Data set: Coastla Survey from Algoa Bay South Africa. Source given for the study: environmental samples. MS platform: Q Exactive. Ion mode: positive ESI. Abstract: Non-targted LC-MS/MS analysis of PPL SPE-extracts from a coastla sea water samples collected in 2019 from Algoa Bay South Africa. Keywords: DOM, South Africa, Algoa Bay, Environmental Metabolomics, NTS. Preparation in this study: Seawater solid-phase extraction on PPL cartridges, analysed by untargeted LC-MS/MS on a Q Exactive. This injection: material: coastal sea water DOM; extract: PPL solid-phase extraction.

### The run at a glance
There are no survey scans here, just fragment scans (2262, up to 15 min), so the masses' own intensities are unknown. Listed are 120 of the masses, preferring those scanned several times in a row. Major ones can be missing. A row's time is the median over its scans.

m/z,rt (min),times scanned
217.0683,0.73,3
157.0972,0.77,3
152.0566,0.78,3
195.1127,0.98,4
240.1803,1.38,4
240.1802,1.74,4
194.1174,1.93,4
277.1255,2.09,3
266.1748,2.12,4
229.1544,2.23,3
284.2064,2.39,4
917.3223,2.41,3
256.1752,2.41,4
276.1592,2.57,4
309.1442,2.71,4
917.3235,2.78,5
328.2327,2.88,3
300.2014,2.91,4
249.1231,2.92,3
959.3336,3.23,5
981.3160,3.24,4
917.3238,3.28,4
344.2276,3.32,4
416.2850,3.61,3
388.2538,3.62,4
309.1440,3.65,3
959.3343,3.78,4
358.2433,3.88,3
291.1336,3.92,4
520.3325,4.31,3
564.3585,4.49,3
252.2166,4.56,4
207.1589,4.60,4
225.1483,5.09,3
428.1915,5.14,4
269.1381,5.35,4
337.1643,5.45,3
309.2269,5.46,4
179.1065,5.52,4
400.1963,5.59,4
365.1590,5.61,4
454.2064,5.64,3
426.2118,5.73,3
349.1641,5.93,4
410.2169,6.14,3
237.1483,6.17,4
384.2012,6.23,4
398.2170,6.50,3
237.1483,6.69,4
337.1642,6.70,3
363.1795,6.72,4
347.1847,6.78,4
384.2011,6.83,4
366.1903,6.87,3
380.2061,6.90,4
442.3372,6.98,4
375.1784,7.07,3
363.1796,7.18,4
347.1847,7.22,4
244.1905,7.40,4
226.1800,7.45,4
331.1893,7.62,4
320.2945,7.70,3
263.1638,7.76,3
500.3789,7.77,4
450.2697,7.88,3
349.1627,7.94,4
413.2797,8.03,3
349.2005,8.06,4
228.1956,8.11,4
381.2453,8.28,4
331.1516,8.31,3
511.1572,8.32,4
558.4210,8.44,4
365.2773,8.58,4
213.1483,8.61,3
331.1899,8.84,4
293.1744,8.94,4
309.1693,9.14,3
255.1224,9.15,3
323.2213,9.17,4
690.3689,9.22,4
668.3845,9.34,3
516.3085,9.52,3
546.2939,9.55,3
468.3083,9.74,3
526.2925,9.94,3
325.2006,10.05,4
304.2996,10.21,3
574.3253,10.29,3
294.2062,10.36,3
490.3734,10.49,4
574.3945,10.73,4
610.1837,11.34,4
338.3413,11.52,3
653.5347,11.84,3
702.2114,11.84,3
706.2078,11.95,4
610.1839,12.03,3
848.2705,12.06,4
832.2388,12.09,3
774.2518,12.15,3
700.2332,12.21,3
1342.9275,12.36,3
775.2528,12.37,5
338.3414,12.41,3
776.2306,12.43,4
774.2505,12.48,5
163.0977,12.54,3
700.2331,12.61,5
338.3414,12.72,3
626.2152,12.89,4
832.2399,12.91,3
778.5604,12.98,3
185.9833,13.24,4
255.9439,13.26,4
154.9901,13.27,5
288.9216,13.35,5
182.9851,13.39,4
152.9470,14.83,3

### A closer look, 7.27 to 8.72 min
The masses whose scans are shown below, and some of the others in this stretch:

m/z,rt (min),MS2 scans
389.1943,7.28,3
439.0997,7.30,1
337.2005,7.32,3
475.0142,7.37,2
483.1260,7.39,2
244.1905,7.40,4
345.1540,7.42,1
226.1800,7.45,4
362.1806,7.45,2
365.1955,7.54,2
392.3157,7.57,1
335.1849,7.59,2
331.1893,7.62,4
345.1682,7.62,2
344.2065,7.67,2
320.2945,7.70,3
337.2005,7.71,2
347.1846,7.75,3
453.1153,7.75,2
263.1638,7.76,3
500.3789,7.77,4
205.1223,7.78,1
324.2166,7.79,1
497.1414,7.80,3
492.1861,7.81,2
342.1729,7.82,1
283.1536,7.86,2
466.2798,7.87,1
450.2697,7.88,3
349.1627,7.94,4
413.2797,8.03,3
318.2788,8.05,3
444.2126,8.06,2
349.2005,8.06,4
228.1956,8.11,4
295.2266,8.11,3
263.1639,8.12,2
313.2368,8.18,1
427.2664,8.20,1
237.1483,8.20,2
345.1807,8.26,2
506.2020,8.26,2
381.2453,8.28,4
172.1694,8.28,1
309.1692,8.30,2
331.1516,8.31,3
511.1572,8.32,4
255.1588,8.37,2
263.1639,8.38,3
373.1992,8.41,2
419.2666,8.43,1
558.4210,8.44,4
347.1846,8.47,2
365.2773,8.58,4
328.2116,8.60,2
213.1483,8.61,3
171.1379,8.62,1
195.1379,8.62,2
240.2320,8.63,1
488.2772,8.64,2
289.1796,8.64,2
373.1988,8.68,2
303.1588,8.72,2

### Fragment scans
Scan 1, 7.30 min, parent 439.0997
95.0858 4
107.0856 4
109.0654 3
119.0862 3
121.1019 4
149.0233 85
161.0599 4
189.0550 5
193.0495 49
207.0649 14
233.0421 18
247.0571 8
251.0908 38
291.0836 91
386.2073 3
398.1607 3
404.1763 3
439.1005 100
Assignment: Ion C21H20NaO9+, likely [M+Na]+ of C21H20O9; structure open.
Fragment ions: m/z 439.1005 C21H20NaO9+ precursor; m/z 233.0421 C10H10NaO5+; m/z 207.0649 C11H11O4+; m/z 193.0495 C10H9O4+; m/z 189.0550 C11H9O3+; m/z 161.0599 C10H9O2+; m/z 149.0233 C8H5O3+; m/z 121.1019 C9H13+; m/z 107.0856 C8H11+

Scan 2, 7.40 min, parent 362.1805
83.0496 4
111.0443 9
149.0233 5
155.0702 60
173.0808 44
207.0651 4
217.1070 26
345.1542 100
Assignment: [M+NH4]+ of C16H24O8; best candidate, uncertain: 1,4,11,14-tetraoxacycloicosane-5,10,15,20-tetrone, O=C1CCCCC(=O)OCCOC(=O)CCCCC(=O)OCCO1.
Fragment ions: m/z 345.1542 C16H25O8+ (loss of NH3); m/z 217.1070 C10H17O5+; m/z 173.0808 C8H13O4+; m/z 155.0702 C8H11O3+; m/z 149.0233 C8H5O3+; m/z 111.0443 C6H7O2+; m/z 83.0496 C5H7O+
Ranked candidates for C16H24O8 [M+NH4]+: 1,4,11,14-tetraoxacycloicosane-5,10,15,20-tetrone, O=C1CCCCC(=O)OCCOC(=O)CCCCC(=O)OCCO1 (0.54); 1,6,11,16-tetraoxacycloicosane-2,5,12,15-tetrone, O=C1CCC(=O)OCCCCOC(=O)CCC(=O)OCCCCO1 (0.03); not listed (0.43)

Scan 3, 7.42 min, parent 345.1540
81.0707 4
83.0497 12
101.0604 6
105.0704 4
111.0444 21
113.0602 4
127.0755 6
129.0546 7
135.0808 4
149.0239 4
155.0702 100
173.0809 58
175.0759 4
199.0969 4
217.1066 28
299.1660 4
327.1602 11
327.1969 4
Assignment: Appears at about the same time as scan 2, and together they fit one molecule, C16H24O8, as [M+NH4]+ there and [M+H]+ here. The ion is then C16H25O8+.
Fragment ions: m/z 173.0809 C8H13O4+; m/z 155.0702 C8H11O3+; m/z 149.0239 C8H5O3+; m/z 135.0808 C9H11O+; m/z 129.0546 C6H9O3+; m/z 127.0755 C7H11O2+; m/z 113.0602 C6H9O2+; m/z 111.0444 C6H7O2+; m/z 101.0604 C5H9O2+; m/z 83.0497 C5H7O+; m/z 81.0707 C6H9+

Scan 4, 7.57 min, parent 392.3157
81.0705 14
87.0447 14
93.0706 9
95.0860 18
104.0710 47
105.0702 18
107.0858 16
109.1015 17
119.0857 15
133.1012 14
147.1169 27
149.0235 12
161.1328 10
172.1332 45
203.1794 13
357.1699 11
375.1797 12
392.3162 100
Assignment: The ion is C24H42NO3+.
Fragment ions: m/z 392.3162 C24H42NO3+ precursor; m/z 203.1794 C15H23+; m/z 172.1332 C9H18NO2+; m/z 161.1328 C12H17+; m/z 149.0235 C8H5O3+; m/z 147.1169 C11H15+; m/z 133.1012 C10H13+; m/z 119.0857 C9H11+; m/z 109.1015 C8H13+; m/z 107.0858 C8H11+; m/z 105.0702 C8H9+; m/z 104.0710 C4H10NO2+; m/z 95.0860 C7H11+; m/z 93.0706 C7H9+; m/z 87.0447 C4H7O2+; m/z 81.0705 C6H9+

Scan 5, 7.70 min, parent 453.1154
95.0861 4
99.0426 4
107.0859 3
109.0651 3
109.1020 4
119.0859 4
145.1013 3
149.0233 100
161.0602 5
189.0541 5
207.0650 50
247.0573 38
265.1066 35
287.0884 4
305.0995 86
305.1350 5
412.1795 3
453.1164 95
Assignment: Ion C22H22NaO9+, likely [M+Na]+ of C22H22O9; structure open.
Fragment ions: m/z 453.1164 C22H22NaO9+ precursor; m/z 305.0995 C14H18NaO6+; m/z 207.0650 C11H11O4+; m/z 161.0602 C10H9O2+; m/z 149.0233 C8H5O3+; m/z 99.0426 C3H8NaO2+

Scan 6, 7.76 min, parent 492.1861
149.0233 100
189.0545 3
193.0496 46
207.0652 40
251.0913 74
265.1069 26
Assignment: Ion C24H30NO10+, likely [M+NH4]+ of C24H26O10; structure open.
Fragment ions: m/z 265.1069 C14H17O5+; m/z 251.0913 C13H15O5+; m/z 207.0652 C11H11O4+; m/z 193.0496 C10H9O4+; m/z 149.0233 C8H5O3+

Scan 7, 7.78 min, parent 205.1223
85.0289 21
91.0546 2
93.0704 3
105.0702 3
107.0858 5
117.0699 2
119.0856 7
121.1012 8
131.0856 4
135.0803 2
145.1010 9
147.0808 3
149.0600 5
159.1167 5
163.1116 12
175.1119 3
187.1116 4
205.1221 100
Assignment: The ion is C13H17O2+.
Fragment ions: m/z 205.1221 C13H17O2+ precursor; m/z 187.1116 C13H15O+ (loss of H2O); m/z 175.1119 C12H15O+ (loss of CH2O); m/z 163.1116 C11H15O+ (loss of C2H2O); m/z 159.1167 C12H15+ (loss of CH2O2); m/z 149.0600 C9H9O2+ (loss of C4H8); m/z 147.0808 C10H11O+ (loss of C3H6O); m/z 145.1010 C11H13+ (loss of C2H4O2); m/z 135.0803 C9H11O+ (loss of C4H6O); m/z 131.0856 C10H11+ (loss of C3H6O2); m/z 121.1012 C9H13+ (loss of C4H4O2); m/z 119.0856 C9H11+ (loss of C4H6O2); m/z 117.0699 C9H9+ (loss of C4H8O2); m/z 107.0858 C8H11+ (loss of C5H6O2); m/z 105.0702 C8H9+; m/z 93.0704 C7H9+; m/z 91.0546 C7H7+; m/z 85.0289 C4H5O2+

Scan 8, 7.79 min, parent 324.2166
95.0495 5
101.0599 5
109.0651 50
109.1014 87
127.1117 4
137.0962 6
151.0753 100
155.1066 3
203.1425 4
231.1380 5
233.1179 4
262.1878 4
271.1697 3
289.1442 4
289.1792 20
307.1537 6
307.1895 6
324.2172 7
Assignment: Ion C18H30NO4+, likely [M+NH4]+ of C18H26O4; structure open.
Fragment ions: m/z 324.2172 C18H30NO4+ precursor; m/z 231.1380 C15H19O2+; m/z 151.0753 C9H11O2+; m/z 137.0962 C9H13O+; m/z 109.1014 C8H13+; m/z 109.0651 C7H9O+; m/z 101.0599 C5H9O2+; m/z 95.0495 C6H7O+

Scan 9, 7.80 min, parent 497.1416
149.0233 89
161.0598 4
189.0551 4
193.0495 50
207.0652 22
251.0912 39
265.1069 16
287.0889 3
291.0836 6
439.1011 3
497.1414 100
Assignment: Appears at about the same time as scan 6, and the two masses fit one molecule, C24H26O10, as [M+NH4]+ there and [M+Na]+ here. That would make the ion C24H26NaO10+.
Fragment ions: m/z 497.1414 C24H26NaO10+ precursor; m/z 265.1069 C14H17O5+; m/z 251.0912 C13H15O5+; m/z 207.0652 C11H11O4+; m/z 193.0495 C10H9O4+; m/z 189.0551 C11H9O3+; m/z 161.0598 C10H9O2+; m/z 149.0233 C8H5O3+

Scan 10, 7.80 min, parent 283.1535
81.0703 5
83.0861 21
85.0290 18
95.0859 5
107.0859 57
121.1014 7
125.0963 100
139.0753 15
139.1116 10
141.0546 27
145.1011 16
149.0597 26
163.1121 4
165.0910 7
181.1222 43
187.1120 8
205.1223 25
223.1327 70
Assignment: Ion C15H23O5+, likely [M+H]+ of C15H22O5; structure open.
Fragment ions: m/z 223.1327 C13H19O3+ (loss of C2H4O2); m/z 205.1223 C13H17O2+ (loss of C2H6O3); m/z 187.1120 C13H15O+; m/z 181.1222 C11H17O2+; m/z 165.0910 C10H13O2+; m/z 163.1121 C11H15O+; m/z 149.0597 C9H9O2+; m/z 145.1011 C11H13+; m/z 141.0546 C7H9O3+; m/z 139.1116 C9H15O+; m/z 139.0753 C8H11O2+; m/z 125.0963 C8H13O+; m/z 121.1014 C9H13+; m/z 107.0859 C8H11+; m/z 95.0859 C7H11+; m/z 85.0290 C4H5O2+; m/z 83.0861 C6H11+; m/z 81.0703 C6H9+

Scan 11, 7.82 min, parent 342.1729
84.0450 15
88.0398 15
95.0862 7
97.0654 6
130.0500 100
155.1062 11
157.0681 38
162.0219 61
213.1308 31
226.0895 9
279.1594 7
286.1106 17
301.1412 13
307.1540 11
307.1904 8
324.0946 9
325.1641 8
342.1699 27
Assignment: Ion formula probably C17H28NO4S+.
Fragment ions: m/z 286.1106 C13H20NO4S+ (loss of C4H8); m/z 279.1594 C16H23O4+ (loss of CH5NS); m/z 226.0895 C11H16NO2S+; m/z 213.1308 C12H21OS+; m/z 162.0219 C5H8NO3S+; m/z 157.0681 C8H13OS+; m/z 155.1062 C9H15O2+; m/z 130.0500 C5H8NO3+; m/z 97.0654 C6H9O+; m/z 95.0862 C7H11+; m/z 88.0398 C3H6NO2+; m/z 84.0450 C4H6NO+

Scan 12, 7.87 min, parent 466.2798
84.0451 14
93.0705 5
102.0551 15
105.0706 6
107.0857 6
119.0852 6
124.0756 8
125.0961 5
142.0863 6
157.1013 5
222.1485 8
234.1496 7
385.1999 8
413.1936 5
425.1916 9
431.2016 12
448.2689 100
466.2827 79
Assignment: The ion is C25H40NO7+.

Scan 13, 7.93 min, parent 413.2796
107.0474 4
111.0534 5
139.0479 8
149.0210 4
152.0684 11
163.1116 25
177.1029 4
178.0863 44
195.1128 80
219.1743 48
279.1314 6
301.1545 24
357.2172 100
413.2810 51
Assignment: Ion C25H37N2O3+, likely [M+H]+ of C25H36N2O3; structure open.
Fragment ions: m/z 413.2810 C25H37N2O3+ precursor; m/z 357.2172 C21H29N2O3+ (loss of C4H8); m/z 301.1545 C17H21N2O3+; m/z 219.1743 C15H23O+; m/z 195.1128 C10H15N2O2+; m/z 178.0863 C10H12NO2+; m/z 177.1029 C10H13N2O+; m/z 163.1116 C11H15O+

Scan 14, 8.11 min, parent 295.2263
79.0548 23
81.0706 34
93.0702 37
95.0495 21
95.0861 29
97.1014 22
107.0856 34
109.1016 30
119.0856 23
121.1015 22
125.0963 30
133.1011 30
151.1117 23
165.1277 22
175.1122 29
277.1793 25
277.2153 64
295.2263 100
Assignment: The ion is C18H31O3+.
Fragment ions: m/z 295.2263 C18H31O3+ precursor; m/z 165.1277 C11H17O+; m/z 151.1117 C10H15O+; m/z 133.1011 C10H13+; m/z 125.0963 C8H13O+; m/z 121.1015 C9H13+; m/z 119.0856 C9H11+; m/z 109.1016 C8H13+; m/z 107.0856 C8H11+; m/z 97.1014 C7H13+; m/z 95.0861 C7H11+; m/z 95.0495 C6H7O+; m/z 93.0702 C7H9+; m/z 81.0706 C6H9+; m/z 79.0548 C6H7+

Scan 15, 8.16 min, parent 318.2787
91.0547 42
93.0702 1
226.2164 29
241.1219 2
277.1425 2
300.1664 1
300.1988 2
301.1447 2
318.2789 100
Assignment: Ion C21H36NO+, likely [M]+ of C21H36NO; structure open.
Fragment ions: m/z 318.2789 C21H36NO+ precursor; m/z 226.2164 C14H28NO+ (loss of C7H8); m/z 91.0547 C7H7+
Ranked candidates for C21H36NO [M]+: CC(=O)CCCCCCCCCC[N+](C)(C)Cc1ccccc1 (in silico) (0.18); not listed (0.82)

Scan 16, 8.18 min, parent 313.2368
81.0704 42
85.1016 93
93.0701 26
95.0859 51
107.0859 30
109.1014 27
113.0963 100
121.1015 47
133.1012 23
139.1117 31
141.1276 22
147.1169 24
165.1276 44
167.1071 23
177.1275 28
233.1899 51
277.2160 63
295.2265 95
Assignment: The ion is C18H33O4+.
Fragment ions: m/z 277.2160 C18H29O2+ (loss of 2 H2O); m/z 233.1899 C16H25O+; m/z 167.1071 C10H15O2+; m/z 165.1276 C11H17O+; m/z 147.1169 C11H15+; m/z 141.1276 C9H17O+; m/z 139.1117 C9H15O+; m/z 133.1012 C10H13+; m/z 121.1015 C9H13+; m/z 113.0963 C7H13O+; m/z 109.1014 C8H13+; m/z 107.0859 C8H11+; m/z 95.0859 C7H11+; m/z 93.0701 C7H9+; m/z 85.1016 C6H13+; m/z 81.0704 C6H9+

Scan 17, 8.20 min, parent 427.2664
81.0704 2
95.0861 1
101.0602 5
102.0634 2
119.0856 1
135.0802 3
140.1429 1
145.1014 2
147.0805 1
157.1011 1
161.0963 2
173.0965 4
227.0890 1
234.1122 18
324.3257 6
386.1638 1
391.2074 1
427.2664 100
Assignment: By mass alone: 157.1011 C12H13+, 145.1014 C11H13+, 119.0856 C9H11+, 101.0602 C5H9O2+, 95.0861 C7H11+, 81.0704 C6H9+. Formula: undetermined. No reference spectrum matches.

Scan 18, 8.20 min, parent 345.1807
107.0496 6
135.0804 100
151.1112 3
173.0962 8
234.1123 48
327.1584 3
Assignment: The ion is C19H25N2O4+.
Fragment ions: m/z 234.1123 C13H16NO3+; m/z 173.0962 C12H13O+; m/z 135.0804 C9H11O+; m/z 107.0496 C7H7O+

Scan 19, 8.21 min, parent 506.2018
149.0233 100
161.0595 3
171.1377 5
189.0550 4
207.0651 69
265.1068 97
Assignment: Ion C25H32NO10+, likely [M+NH4]+ of C25H28O10; structure open.
Fragment ions: m/z 265.1068 C14H17O5+; m/z 207.0651 C11H11O4+; m/z 171.1377 C10H19O2+; m/z 149.0233 C8H5O3+
Ranked candidates for C25H28O10 [M+NH4]+: CC(O)COC(=O)c1ccc(C(=O)OCC(C)OC(=O)c2ccc(C(=O)OCC(C)O)cc2)cc1 (0.06); CC(O)COC(=O)c1ccccc1C(=O)OCC(C)OC(=O)c1ccccc1C(=O)OCC(C)O (in silico) (0.04); not listed (0.90)

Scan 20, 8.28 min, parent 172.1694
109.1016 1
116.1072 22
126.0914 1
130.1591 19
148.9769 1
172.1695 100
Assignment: Ion C10H22NO+, likely [M+H]+ of C10H21NO; structure open.
Fragment ions: m/z 172.1695 C10H22NO+ precursor; m/z 130.1591 C8H20N+ (loss of C2H2O); m/z 116.1072 C6H14NO+ (loss of C4H8)
Ranked candidates for C10H21NO [M+H]+: N,N-Dibutylacetamide, CCCCN(CCCC)C(C)=O (0.17); not listed (0.83)

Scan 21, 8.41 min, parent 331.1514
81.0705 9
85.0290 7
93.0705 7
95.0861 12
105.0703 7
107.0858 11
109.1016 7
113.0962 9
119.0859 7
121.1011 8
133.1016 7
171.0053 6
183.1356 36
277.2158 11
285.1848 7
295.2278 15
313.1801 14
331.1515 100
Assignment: Ion C17H24NaO5+, likely [M+Na]+ of C17H24O5; structure open.
Fragment ions: m/z 331.1515 C17H24NaO5+ precursor; m/z 183.1356 C9H20NaO2+; m/z 133.1016 C10H13+; m/z 121.1011 C9H13+; m/z 119.0859 C9H11+; m/z 113.0962 C7H13O+; m/z 109.1016 C8H13+; m/z 107.0858 C8H11+; m/z 105.0703 C8H9+; m/z 95.0861 C7H11+; m/z 93.0705 C7H9+; m/z 85.0290 C4H5O2+; m/z 81.0705 C6H9+

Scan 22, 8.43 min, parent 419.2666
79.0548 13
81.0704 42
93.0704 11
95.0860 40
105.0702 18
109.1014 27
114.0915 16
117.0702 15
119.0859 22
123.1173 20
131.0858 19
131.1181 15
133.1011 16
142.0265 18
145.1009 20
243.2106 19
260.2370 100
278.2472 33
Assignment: Ion C20H40N2O5P+, likely [M+H]+ of C20H39N2O5P; structure open.
Fragment ions: m/z 260.2370 C18H30N+; m/z 243.2106 C18H27+; m/z 145.1009 C11H13+; m/z 142.0265 C2H9NO4P+; m/z 133.1011 C10H13+; m/z 131.1181 C6H15N2O+; m/z 131.0858 C10H11+; m/z 123.1173 C9H15+; m/z 119.0859 C9H11+; m/z 117.0702 C9H9+; m/z 114.0915 C6H12NO+; m/z 109.1014 C8H13+; m/z 105.0702 C8H9+; m/z 95.0860 C7H11+; m/z 93.0704 C7H9+; m/z 81.0704 C6H9+; m/z 79.0548 C6H7+
Ranked candidates for C20H39N2O5P [M+H]+: CCCCCCCC=CC=CCCC=CC(O)C(N)COP(=O)(O)OCCN (in silico) (0.18); not listed (0.82)

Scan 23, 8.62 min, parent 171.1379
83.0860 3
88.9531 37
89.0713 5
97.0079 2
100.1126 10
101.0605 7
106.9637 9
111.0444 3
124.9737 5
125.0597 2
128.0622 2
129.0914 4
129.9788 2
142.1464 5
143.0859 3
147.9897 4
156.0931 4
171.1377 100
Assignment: Ion C10H19O2+, likely [M+H]+ of C10H18O2; structure open.

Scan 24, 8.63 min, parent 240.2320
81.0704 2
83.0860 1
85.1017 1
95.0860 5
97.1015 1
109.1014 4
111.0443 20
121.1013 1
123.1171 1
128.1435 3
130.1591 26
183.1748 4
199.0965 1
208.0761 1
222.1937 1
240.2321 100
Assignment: The ion is C15H30NO+.
Fragment ions: m/z 240.2321 C15H30NO+ precursor; m/z 183.1748 C12H23O+ (loss of C3H7N); m/z 130.1591 C8H20N+; m/z 128.1435 C8H18N+; m/z 109.1014 C8H13+; m/z 95.0860 C7H11+; m/z 85.1017 C6H13+; m/z 83.0860 C6H11+; m/z 81.0704 C6H9+

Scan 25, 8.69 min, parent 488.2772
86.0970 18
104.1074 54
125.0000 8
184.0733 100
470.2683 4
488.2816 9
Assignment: Fragments are those of a lysophosphatidylcholine. Mass fits LPC 16:4, C24H42NO7P, as [M+H]+.
Fragment ions: m/z 488.2816 C24H43NO7P+ precursor; m/z 184.0733 C5H15NO4P+; m/z 125.0000 C2H6O4P+; m/z 104.1074 C5H14NO+; m/z 86.0970 C5H12N+

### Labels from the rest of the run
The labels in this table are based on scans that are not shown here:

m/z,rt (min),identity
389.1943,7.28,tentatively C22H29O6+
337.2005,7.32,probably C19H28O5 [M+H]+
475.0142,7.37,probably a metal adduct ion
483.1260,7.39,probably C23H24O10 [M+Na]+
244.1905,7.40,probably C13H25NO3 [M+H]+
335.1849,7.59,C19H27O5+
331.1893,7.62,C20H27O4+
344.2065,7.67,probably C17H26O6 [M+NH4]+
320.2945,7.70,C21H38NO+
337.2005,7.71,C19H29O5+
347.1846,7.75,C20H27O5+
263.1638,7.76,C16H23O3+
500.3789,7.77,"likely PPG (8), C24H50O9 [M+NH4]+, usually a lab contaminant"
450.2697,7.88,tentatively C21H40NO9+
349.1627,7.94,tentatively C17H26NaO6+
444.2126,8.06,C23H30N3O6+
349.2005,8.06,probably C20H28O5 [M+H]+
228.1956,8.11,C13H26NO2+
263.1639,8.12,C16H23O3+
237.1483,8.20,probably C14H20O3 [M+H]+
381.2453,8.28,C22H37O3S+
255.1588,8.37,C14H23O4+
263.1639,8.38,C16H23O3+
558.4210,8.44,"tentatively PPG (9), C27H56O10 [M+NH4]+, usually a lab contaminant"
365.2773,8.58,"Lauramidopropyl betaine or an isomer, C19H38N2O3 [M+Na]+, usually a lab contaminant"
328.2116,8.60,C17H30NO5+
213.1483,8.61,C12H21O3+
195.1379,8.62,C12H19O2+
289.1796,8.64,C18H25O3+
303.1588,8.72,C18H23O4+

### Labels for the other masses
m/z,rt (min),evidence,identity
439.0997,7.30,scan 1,probably C21H20O9 [M+Na]+
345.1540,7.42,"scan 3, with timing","probably [M+H]+ of the molecule that gives 362.1806 (C16H24O8), usually a lab contaminant"
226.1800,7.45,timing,probably [M+H-H2O]+ of the molecule that gives 244.1905 (C13H25NO3)
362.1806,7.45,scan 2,"tentatively 1,4,11,14-tetraoxacycloicosane-5,10,15,20-tetrone, C16H24O8 [M+NH4]+, usually a lab contaminant"
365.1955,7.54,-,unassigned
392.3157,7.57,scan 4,C24H42NO3+
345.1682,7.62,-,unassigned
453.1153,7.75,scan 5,probably C22H22O9 [M+Na]+
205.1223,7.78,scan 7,C13H17O2+
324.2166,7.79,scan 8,probably C18H26O4 [M+NH4]+
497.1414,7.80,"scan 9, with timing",probably [M+Na]+ of the molecule that gives 492.1861 (C24H26O10)
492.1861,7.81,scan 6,probably C24H26O10 [M+NH4]+
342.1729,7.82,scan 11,tentatively C17H28NO4S+
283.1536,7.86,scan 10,probably C15H22O5 [M+H]+
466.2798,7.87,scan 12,probably C25H40NO7+
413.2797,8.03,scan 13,probably C25H36N2O3 [M+H]+
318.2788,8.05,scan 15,probably C21H36NO [M]+
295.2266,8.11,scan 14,C18H31O3+
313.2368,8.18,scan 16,C18H33O4+
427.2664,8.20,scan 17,unassigned
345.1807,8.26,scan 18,C19H25N2O4+
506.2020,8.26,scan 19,probably C25H28O10 [M+NH4]+
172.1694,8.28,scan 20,probably C10H21NO [M+H]+
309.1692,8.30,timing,probably [M+H]+ of the molecule that gives 331.1516 (C17H24O5)
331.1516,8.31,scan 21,probably C17H24O5 [M+Na]+
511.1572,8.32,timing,probably [M+Na]+ of the molecule that gives 506.2020 (C25H28O10)
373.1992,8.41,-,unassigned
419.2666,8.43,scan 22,probably C20H39N2O5P [M+H]+
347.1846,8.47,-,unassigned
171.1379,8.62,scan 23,probably C10H18O2 [M+H]+
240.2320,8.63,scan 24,C15H30NO+
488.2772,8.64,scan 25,"LPC 16:4, C24H42NO7P [M+H]+"
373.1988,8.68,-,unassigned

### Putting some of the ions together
- At 7.40 min, 2 masses probably come from one molecule, C13H25NO3: 244.1905 [M+H]+ and 226.1800 [M+H-H2O]+.
- At 7.45 min, 2 masses probably come from one molecule, tentatively 1,4,11,14-tetraoxacycloicosane-5,10,15,20-tetrone (C16H24O8), usually a lab contaminant: 362.1806 [M+NH4]+ and 345.1540 [M+H]+.
- At 7.81 min, 2 masses probably come from one molecule, C24H26O10: 492.1861 [M+NH4]+ and 497.1414 [M+Na]+.
- At 8.26 min, 2 masses probably come from one molecule, C25H28O10: 506.2020 [M+NH4]+ and 511.1572 [M+Na]+.
- At 8.31 min, 2 masses probably come from one molecule, C17H24O5: 331.1516 [M+Na]+ and 309.1692 [M+H]+.